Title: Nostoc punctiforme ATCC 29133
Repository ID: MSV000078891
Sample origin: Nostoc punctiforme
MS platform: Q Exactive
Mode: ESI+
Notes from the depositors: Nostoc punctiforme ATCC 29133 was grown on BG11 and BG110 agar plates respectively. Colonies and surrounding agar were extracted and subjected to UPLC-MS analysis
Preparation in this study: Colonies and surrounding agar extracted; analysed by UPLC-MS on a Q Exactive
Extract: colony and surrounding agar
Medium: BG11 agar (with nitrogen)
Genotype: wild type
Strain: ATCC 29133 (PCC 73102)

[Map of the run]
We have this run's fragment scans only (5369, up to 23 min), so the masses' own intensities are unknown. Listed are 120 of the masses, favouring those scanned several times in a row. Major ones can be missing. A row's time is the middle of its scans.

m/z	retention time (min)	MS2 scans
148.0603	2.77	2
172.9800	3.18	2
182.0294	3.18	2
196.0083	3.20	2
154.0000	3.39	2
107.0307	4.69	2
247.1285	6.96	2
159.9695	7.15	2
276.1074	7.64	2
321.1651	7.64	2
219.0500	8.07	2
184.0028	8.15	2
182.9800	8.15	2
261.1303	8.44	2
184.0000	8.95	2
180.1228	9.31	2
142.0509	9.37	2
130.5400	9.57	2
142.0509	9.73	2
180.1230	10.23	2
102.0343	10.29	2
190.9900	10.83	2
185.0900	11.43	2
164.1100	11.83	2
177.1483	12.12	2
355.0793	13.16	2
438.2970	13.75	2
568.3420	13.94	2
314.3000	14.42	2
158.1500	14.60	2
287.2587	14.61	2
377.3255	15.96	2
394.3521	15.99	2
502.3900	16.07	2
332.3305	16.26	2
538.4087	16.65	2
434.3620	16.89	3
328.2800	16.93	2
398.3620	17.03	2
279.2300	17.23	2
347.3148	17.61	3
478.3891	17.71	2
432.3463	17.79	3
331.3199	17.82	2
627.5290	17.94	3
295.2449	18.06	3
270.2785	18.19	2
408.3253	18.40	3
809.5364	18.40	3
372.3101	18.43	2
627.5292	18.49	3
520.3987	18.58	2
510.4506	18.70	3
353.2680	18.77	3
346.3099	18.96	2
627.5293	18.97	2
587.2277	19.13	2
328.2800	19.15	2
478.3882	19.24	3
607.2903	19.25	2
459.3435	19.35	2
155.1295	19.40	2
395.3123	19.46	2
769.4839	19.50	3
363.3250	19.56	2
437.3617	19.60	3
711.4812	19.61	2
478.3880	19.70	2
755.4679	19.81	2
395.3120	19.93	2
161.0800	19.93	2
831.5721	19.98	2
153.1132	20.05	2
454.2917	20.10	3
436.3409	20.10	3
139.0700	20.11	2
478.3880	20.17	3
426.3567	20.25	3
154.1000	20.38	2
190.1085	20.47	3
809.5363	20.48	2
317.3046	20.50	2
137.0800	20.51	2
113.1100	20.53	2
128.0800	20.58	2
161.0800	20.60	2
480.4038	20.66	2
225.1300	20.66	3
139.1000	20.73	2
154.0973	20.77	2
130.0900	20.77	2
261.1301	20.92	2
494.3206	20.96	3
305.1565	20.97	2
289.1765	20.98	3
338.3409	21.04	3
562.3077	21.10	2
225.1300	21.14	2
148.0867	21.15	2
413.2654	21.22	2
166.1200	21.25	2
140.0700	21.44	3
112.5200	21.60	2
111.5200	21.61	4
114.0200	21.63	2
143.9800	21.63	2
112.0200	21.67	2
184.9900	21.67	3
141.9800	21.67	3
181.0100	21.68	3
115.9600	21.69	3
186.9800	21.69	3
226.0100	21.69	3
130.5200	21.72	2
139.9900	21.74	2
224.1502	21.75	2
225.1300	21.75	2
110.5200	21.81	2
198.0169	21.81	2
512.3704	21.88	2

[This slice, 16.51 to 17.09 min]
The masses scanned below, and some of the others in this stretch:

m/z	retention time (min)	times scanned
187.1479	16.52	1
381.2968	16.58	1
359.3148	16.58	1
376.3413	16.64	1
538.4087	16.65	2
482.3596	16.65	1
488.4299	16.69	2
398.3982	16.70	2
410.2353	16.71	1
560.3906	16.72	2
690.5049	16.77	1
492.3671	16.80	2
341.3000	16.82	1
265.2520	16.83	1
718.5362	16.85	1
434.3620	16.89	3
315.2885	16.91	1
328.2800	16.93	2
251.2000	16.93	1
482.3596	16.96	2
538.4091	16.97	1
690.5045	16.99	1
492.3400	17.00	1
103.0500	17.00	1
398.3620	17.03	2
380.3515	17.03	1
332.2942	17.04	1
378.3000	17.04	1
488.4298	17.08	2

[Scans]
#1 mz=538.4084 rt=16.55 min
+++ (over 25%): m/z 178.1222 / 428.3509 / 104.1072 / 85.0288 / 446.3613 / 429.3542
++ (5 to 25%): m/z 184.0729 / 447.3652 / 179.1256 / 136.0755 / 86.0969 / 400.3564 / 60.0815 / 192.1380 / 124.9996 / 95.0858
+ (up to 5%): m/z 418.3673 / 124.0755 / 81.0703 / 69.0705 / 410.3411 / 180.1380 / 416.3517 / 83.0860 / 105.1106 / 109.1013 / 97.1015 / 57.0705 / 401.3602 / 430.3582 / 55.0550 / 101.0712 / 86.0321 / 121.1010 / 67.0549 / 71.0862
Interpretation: Fragments with one fitting formula: 104.1072 C5H14NO+, 95.0858 C7H11+, 86.0969 C5H12N+, 85.0288 C4H5O2+, 60.0815 C3H10N+. Possible markers: 104.1072 (choline), 85.0288 (the acylcarnitine marker). No confident formula. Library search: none.

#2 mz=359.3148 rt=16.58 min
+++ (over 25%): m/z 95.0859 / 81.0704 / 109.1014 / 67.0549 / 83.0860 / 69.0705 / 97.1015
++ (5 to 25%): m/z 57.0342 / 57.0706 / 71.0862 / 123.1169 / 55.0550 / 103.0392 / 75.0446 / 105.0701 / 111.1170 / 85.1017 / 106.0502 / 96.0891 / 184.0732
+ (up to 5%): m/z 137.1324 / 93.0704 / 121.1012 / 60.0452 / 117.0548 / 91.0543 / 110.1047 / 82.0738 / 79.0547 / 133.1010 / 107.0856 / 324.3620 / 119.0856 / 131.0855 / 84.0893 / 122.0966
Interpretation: [M+H]+ of C21H42O4. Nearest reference: MG 18:0; the fit is partial.
Peaks: m/z 55.0550 C4H7+; m/z 57.0342 C3H5O+; m/z 57.0706 C4H9+; m/z 67.0549 C5H7+; m/z 69.0705 C5H9+; m/z 71.0862 C5H11+; m/z 75.0446 C3H7O2+; m/z 79.0547 C6H7+; m/z 81.0704 C6H9+; m/z 83.0860 C6H11+; m/z 85.1017 C6H13+; m/z 93.0704 C7H9+; m/z 95.0859 C7H11+; m/z 97.1015 C7H13+; m/z 107.0856 C8H11+; m/z 109.1014 C8H13+; m/z 111.1170 C8H15+; m/z 119.0856 C9H11+; m/z 121.1012 C9H13+; m/z 123.1169 C9H15+; m/z 137.1324 C10H17+

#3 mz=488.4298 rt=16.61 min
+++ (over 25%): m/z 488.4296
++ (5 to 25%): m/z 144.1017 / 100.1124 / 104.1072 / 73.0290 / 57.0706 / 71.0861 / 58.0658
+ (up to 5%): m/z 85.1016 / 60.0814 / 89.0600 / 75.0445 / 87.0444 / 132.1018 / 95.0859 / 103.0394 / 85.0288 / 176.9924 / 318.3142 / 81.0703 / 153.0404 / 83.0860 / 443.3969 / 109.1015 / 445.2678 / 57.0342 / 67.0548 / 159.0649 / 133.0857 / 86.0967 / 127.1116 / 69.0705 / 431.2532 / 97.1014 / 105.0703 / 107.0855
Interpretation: Fragments with one fitting formula: 132.1018 C6H14NO2+, 127.1116 C8H15O+, 109.1015 C8H13+, 107.0855 C8H11+, 105.0703 C8H9+, 104.1072 C5H14NO+, 103.0394 C4H7O3+, 100.1124 C6H14N+, 97.1014 C7H13+, 95.0859 C7H11+, 89.0600 C4H9O2+, 87.0444 C4H7O2+, 86.0967 C5H12N+, 85.1016 C6H13+, 85.0288 C4H5O2+, 83.0860 C6H11+, 81.0703 C6H9+, 75.0445 C3H7O2+, 73.0290 C3H5O2+, 71.0861 C5H11+, 69.0705 C5H9+, 67.0548 C5H7+, 60.0814 C3H10N+. Possible markers: 104.1072 (choline), 89.0600 (polyethylene glycol unit). No confident formula. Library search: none.

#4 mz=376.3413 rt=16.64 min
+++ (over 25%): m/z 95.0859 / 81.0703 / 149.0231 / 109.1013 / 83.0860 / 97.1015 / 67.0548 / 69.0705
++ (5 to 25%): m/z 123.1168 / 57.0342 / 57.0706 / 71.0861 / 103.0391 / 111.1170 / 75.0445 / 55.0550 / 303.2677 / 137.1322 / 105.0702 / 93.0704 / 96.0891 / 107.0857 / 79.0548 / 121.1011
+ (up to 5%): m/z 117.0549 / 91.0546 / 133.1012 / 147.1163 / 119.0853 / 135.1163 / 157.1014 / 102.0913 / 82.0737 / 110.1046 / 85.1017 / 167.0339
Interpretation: Comes out with scan 2, and the two masses fit one molecule, C21H42O4, as [M+H]+ there and [M+NH4]+ here. Without that clue: Fragments with one fitting formula: 123.1168 C9H15+, 121.1011 C9H13+, 111.1170 C8H15+, 109.1013 C8H13+, 107.0857 C8H11+, 105.0702 C8H9+, 103.0391 C4H7O3+, 97.1015 C7H13+, 95.0859 C7H11+, 93.0704 C7H9+, 83.0860 C6H11+, 81.0703 C6H9+, 79.0548 C6H7+, 75.0445 C3H7O2+, 71.0861 C5H11+, 69.0705 C5H9+, 67.0548 C5H7+. No confident formula. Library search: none.

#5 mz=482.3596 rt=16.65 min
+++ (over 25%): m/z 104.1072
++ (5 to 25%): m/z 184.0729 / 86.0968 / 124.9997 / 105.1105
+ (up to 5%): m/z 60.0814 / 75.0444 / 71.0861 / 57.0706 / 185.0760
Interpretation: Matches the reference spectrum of LPC O-16:0: C24H52NO6P, ion [M+H]+. The spectrum gives chain length, not branching or attachment site.
Peaks: m/z 57.0706 C4H9+; m/z 60.0814 C3H10N+; m/z 71.0861 C5H11+; m/z 75.0444 C3H7O2+; m/z 86.0968 C5H12N+; m/z 104.1072 C5H14NO+; m/z 124.9997 C2H6O4P+; m/z 184.0729 C5H15NO4P+

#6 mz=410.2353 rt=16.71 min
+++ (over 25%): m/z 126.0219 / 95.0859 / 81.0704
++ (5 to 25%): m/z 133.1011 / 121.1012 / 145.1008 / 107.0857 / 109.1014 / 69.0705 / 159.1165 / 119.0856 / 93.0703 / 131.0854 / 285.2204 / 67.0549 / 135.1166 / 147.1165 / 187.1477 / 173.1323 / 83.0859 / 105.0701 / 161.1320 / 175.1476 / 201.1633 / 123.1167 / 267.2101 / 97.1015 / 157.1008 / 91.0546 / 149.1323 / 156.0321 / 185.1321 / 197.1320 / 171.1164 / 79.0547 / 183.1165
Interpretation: [M+H]+ of C22H35NO4S. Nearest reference: FA 20:5 amide of taurine; the fit is partial. Double-bond position and branching are not determined.
Peaks: m/z 79.0547 C6H7+; m/z 81.0704 C6H9+; m/z 91.0546 C7H7+; m/z 93.0703 C7H9+; m/z 95.0859 C7H11+; m/z 105.0701 C8H9+; m/z 107.0857 C8H11+; m/z 109.1014 C8H13+; m/z 119.0856 C9H11+; m/z 121.1012 C9H13+; m/z 126.0219 C2H8NO3S+; m/z 131.0854 C10H11+; m/z 133.1011 C10H13+; m/z 135.1166 C10H15+; m/z 145.1008 C11H13+; m/z 147.1165 C11H15+; m/z 149.1323 C11H17+; m/z 157.1008 C12H13+; m/z 159.1165 C12H15+; m/z 161.1320 C12H17+; m/z 171.1164 C13H15+; m/z 173.1323 C13H17+; m/z 175.1476 C13H19+; m/z 183.1165 C14H15+; m/z 185.1321 C14H17+; m/z 187.1477 C14H19+

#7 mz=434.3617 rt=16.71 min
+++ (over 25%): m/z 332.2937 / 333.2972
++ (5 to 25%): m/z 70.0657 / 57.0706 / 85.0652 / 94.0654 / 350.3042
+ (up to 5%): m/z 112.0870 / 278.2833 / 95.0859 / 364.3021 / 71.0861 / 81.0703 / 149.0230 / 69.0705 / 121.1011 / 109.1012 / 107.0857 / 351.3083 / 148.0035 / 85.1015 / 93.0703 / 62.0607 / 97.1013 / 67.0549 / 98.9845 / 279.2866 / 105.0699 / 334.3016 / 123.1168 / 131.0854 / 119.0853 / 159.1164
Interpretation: Fragments with one fitting formula: 94.0654 C6H8N+, 85.0652 C5H9O+, 70.0657 C4H8N+. Possible markers: 70.0657 (proline immonium). No confident formula. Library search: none.

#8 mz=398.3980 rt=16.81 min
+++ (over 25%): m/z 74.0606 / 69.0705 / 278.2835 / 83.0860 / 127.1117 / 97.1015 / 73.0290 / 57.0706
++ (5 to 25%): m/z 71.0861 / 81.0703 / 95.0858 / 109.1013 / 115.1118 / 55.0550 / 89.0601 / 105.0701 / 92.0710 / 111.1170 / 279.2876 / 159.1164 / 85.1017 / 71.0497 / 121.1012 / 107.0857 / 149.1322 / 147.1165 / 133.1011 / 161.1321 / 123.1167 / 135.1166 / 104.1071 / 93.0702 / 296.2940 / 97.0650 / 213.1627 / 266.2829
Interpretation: Fragments with one fitting formula: 133.1011 C10H13+, 127.1117 C8H15O+, 123.1167 C9H15+, 121.1012 C9H13+, 115.1118 C7H15O+, 111.1170 C8H15+, 109.1013 C8H13+, 107.0857 C8H11+, 105.0701 C8H9+, 104.1071 C5H14NO+, 97.1015 C7H13+, 97.0650 C6H9O+, 95.0858 C7H11+, 93.0702 C7H9+, 92.0710 C3H10NO2+, 89.0601 C4H9O2+, 85.1017 C6H13+, 83.0860 C6H11+, 81.0703 C6H9+, 74.0606 C3H8NO+, 73.0290 C3H5O2+, 71.0861 C5H11+, 71.0497 C4H7O+, 69.0705 C5H9+. No confident formula. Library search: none.

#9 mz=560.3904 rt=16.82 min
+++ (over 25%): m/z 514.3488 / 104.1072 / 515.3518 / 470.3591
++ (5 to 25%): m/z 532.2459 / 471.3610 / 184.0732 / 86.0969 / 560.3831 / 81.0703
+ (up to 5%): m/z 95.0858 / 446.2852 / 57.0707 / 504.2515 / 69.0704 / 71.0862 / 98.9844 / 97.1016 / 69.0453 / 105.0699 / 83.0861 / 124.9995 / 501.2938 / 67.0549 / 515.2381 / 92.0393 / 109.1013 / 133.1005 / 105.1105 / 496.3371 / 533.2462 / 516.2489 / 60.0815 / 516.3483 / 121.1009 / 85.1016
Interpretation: Fragments with one fitting formula: 104.1072 C5H14NO+, 86.0969 C5H12N+, 81.0703 C6H9+. Possible markers: 104.1072 (choline). No confident formula. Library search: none.

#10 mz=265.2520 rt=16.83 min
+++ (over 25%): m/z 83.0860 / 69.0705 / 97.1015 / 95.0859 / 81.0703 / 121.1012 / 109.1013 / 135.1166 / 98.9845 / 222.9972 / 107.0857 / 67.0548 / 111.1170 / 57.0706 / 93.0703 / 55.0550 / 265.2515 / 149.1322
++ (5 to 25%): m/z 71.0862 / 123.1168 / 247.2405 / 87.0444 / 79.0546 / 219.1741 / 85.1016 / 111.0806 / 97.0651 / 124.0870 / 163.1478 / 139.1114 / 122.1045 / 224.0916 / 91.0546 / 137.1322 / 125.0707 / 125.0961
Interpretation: Fragments with one fitting formula: 125.0961 C8H13O+, 123.1168 C9H15+, 121.1012 C9H13+, 111.1170 C8H15+, 111.0806 C7H11O+, 109.1013 C8H13+, 107.0857 C8H11+, 97.1015 C7H13+, 97.0651 C6H9O+, 95.0859 C7H11+, 93.0703 C7H9+, 85.1016 C6H13+, 83.0860 C6H11+, 81.0703 C6H9+, 79.0546 C6H7+, 71.0862 C5H11+, 69.0705 C5H9+, 67.0548 C5H7+. No confident formula. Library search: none.

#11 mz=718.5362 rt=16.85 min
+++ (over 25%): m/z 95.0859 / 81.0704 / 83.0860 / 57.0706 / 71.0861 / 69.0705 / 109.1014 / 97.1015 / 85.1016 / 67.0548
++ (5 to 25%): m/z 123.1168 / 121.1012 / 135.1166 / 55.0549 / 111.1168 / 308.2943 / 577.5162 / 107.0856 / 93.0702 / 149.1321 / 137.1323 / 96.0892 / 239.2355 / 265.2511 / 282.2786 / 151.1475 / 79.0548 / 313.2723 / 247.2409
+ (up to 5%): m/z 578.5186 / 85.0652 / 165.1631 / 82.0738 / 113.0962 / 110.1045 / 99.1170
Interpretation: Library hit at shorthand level: PE 34:1 | C39H76NO8P | [M+H]+. Only the total of carbons and double bonds is known.
Peaks: m/z 55.0549 C4H7+; m/z 57.0706 C4H9+; m/z 67.0548 C5H7+; m/z 69.0705 C5H9+; m/z 71.0861 C5H11+; m/z 79.0548 C6H7+; m/z 81.0704 C6H9+; m/z 83.0860 C6H11+; m/z 85.0652 C5H9O+; m/z 85.1016 C6H13+; m/z 93.0702 C7H9+; m/z 95.0859 C7H11+; m/z 97.1015 C7H13+; m/z 99.1170 C7H15+; m/z 107.0856 C8H11+; m/z 109.1014 C8H13+; m/z 111.1168 C8H15+; m/z 113.0962 C7H13O+; m/z 121.1012 C9H13+; m/z 123.1168 C9H15+; m/z 135.1166 C10H15+; m/z 137.1323 C10H17+; m/z 149.1321 C11H17+

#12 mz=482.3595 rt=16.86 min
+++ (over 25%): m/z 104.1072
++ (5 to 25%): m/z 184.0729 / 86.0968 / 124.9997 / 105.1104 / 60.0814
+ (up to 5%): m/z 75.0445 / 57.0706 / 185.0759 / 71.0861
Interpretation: C24H52NO6P, seen as [M+H]+: LPC O-16:0.
Peaks: m/z 57.0706 C4H9+; m/z 60.0814 C3H10N+; m/z 71.0861 C5H11+; m/z 75.0445 C3H7O2+; m/z 86.0968 C5H12N+; m/z 104.1072 C5H14NO+; m/z 124.9997 C2H6O4P+; m/z 184.0729 C5H15NO4P+

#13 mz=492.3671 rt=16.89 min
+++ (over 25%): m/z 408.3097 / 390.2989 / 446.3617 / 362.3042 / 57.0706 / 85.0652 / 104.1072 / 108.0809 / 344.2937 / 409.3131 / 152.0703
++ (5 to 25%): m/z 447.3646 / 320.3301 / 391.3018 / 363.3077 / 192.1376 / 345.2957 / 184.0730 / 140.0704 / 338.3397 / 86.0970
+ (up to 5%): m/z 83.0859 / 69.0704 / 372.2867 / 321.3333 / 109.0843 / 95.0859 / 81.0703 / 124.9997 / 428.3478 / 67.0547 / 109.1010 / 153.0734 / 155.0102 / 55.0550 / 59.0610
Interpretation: Fragments with one fitting formula: 108.0809 C7H10N+, 104.1072 C5H14NO+, 86.0970 C5H12N+, 85.0652 C5H9O+. Possible markers: 104.1072 (choline). No confident formula. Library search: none.

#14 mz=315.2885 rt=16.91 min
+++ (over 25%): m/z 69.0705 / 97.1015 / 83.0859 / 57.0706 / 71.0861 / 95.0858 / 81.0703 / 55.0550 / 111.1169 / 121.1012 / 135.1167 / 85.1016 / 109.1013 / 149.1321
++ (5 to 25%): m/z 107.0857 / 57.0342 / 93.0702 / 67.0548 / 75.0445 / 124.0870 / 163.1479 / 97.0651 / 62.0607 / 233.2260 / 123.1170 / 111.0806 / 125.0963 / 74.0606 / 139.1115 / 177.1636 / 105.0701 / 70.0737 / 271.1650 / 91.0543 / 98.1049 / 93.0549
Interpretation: Fragments with one fitting formula: 111.1169 C8H15+, 111.0806 C7H11O+, 109.1013 C8H13+, 107.0857 C8H11+, 105.0701 C8H9+, 97.1015 C7H13+, 97.0651 C6H9O+, 95.0858 C7H11+, 93.0702 C7H9+, 93.0549 C3H9O3+, 91.0543 C7H7+, 85.1016 C6H13+, 83.0859 C6H11+, 81.0703 C6H9+, 75.0445 C3H7O2+, 74.0606 C3H8NO+, 71.0861 C5H11+, 69.0705 C5H9+, 67.0548 C5H7+, 62.0607 C2H8NO+. No confident formula. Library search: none.

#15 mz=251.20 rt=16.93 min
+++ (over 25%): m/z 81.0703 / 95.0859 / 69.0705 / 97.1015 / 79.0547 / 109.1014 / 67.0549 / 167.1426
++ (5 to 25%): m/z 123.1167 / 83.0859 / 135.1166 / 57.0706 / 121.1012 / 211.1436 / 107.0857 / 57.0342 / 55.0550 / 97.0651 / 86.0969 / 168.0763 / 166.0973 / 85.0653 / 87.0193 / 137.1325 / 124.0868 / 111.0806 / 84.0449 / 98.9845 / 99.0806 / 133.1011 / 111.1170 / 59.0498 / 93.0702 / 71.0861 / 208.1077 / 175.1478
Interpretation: Fragments with one fitting formula: 137.1325 C10H17+, 133.1011 C10H13+, 123.1167 C9H15+, 121.1012 C9H13+, 111.1170 C8H15+, 111.0806 C7H11O+, 109.1014 C8H13+, 107.0857 C8H11+, 99.0806 C6H11O+, 97.1015 C7H13+, 97.0651 C6H9O+, 95.0859 C7H11+, 93.0702 C7H9+, 86.0969 C5H12N+, 85.0653 C5H9O+, 83.0859 C6H11+, 81.0703 C6H9+, 79.0547 C6H7+, 71.0861 C5H11+, 69.0705 C5H9+, 67.0549 C5H7+, 59.0498 C3H7O+. Possible markers: 86.0969 (leucine or isoleucine immonium). No confident formula. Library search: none.

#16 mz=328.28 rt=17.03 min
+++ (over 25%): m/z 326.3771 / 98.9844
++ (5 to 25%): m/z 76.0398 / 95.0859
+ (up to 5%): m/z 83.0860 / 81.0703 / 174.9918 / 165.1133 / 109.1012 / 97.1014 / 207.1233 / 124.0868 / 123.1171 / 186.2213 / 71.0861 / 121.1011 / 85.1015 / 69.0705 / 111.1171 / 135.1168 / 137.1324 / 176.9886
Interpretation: Fragments with one fitting formula: 95.0859 C7H11+, 76.0398 C2H6NO2+. No confident formula. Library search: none.

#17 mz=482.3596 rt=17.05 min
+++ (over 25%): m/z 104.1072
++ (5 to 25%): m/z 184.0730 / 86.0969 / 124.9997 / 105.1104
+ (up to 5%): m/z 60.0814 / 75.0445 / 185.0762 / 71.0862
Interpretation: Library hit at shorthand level: LPC O-16:0 | C24H52NO6P | [M+H]+. Branching and the place of the chain on the backbone are not determined.
Peaks: m/z 60.0814 C3H10N+; m/z 71.0862 C5H11+; m/z 75.0445 C3H7O2+; m/z 86.0969 C5H12N+; m/z 104.1072 C5H14NO+; m/z 124.9997 C2H6O4P+; m/z 184.0730 C5H15NO4P+

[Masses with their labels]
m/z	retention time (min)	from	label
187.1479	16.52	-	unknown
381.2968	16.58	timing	probably [M+Na]+ of the molecule that gives 359.3148 (tentatively MG 18:0 or an isomer)
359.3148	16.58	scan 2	tentatively MG 18:0 or an isomer, C21H42O4 [M+H]+
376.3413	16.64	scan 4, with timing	probably [M+NH4]+ of the molecule that gives 359.3148 (tentatively MG 18:0 or an isomer)
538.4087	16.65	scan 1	unknown
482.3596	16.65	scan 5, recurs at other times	putatively LPC O-16:0, C24H52NO6P [M+H]+ (perhaps background, or a peak's tail)
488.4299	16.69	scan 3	unknown
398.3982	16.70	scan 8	unknown
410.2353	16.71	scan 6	tentatively FA 20:5 amide of taurine or an isomer, C22H35NO4S [M+H]+
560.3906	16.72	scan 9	unknown
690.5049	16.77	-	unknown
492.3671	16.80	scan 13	unknown
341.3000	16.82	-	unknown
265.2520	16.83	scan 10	unknown
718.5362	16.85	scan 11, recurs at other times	putatively PE 34:1, C39H76NO8P [M+H]+ (perhaps background, or a peak's tail)
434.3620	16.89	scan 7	unknown
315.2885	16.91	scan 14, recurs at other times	unknown (perhaps background, or a peak's tail)
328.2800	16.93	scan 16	unknown
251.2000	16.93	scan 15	unknown
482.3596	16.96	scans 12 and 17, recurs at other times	putatively LPC O-16:0, C24H52NO6P [M+H]+ (perhaps background, or a peak's tail)
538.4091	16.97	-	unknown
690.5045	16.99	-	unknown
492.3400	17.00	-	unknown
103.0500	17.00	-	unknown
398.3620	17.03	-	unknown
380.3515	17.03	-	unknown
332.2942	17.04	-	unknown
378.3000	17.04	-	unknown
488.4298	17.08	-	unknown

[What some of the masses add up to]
- At 16.58 min, 3 masses probably come from one molecule, tentatively MG 18:0 or an isomer (C21H42O4): 359.3148 [M+H]+, 381.2968 [M+Na]+ and 376.3413 [M+NH4]+.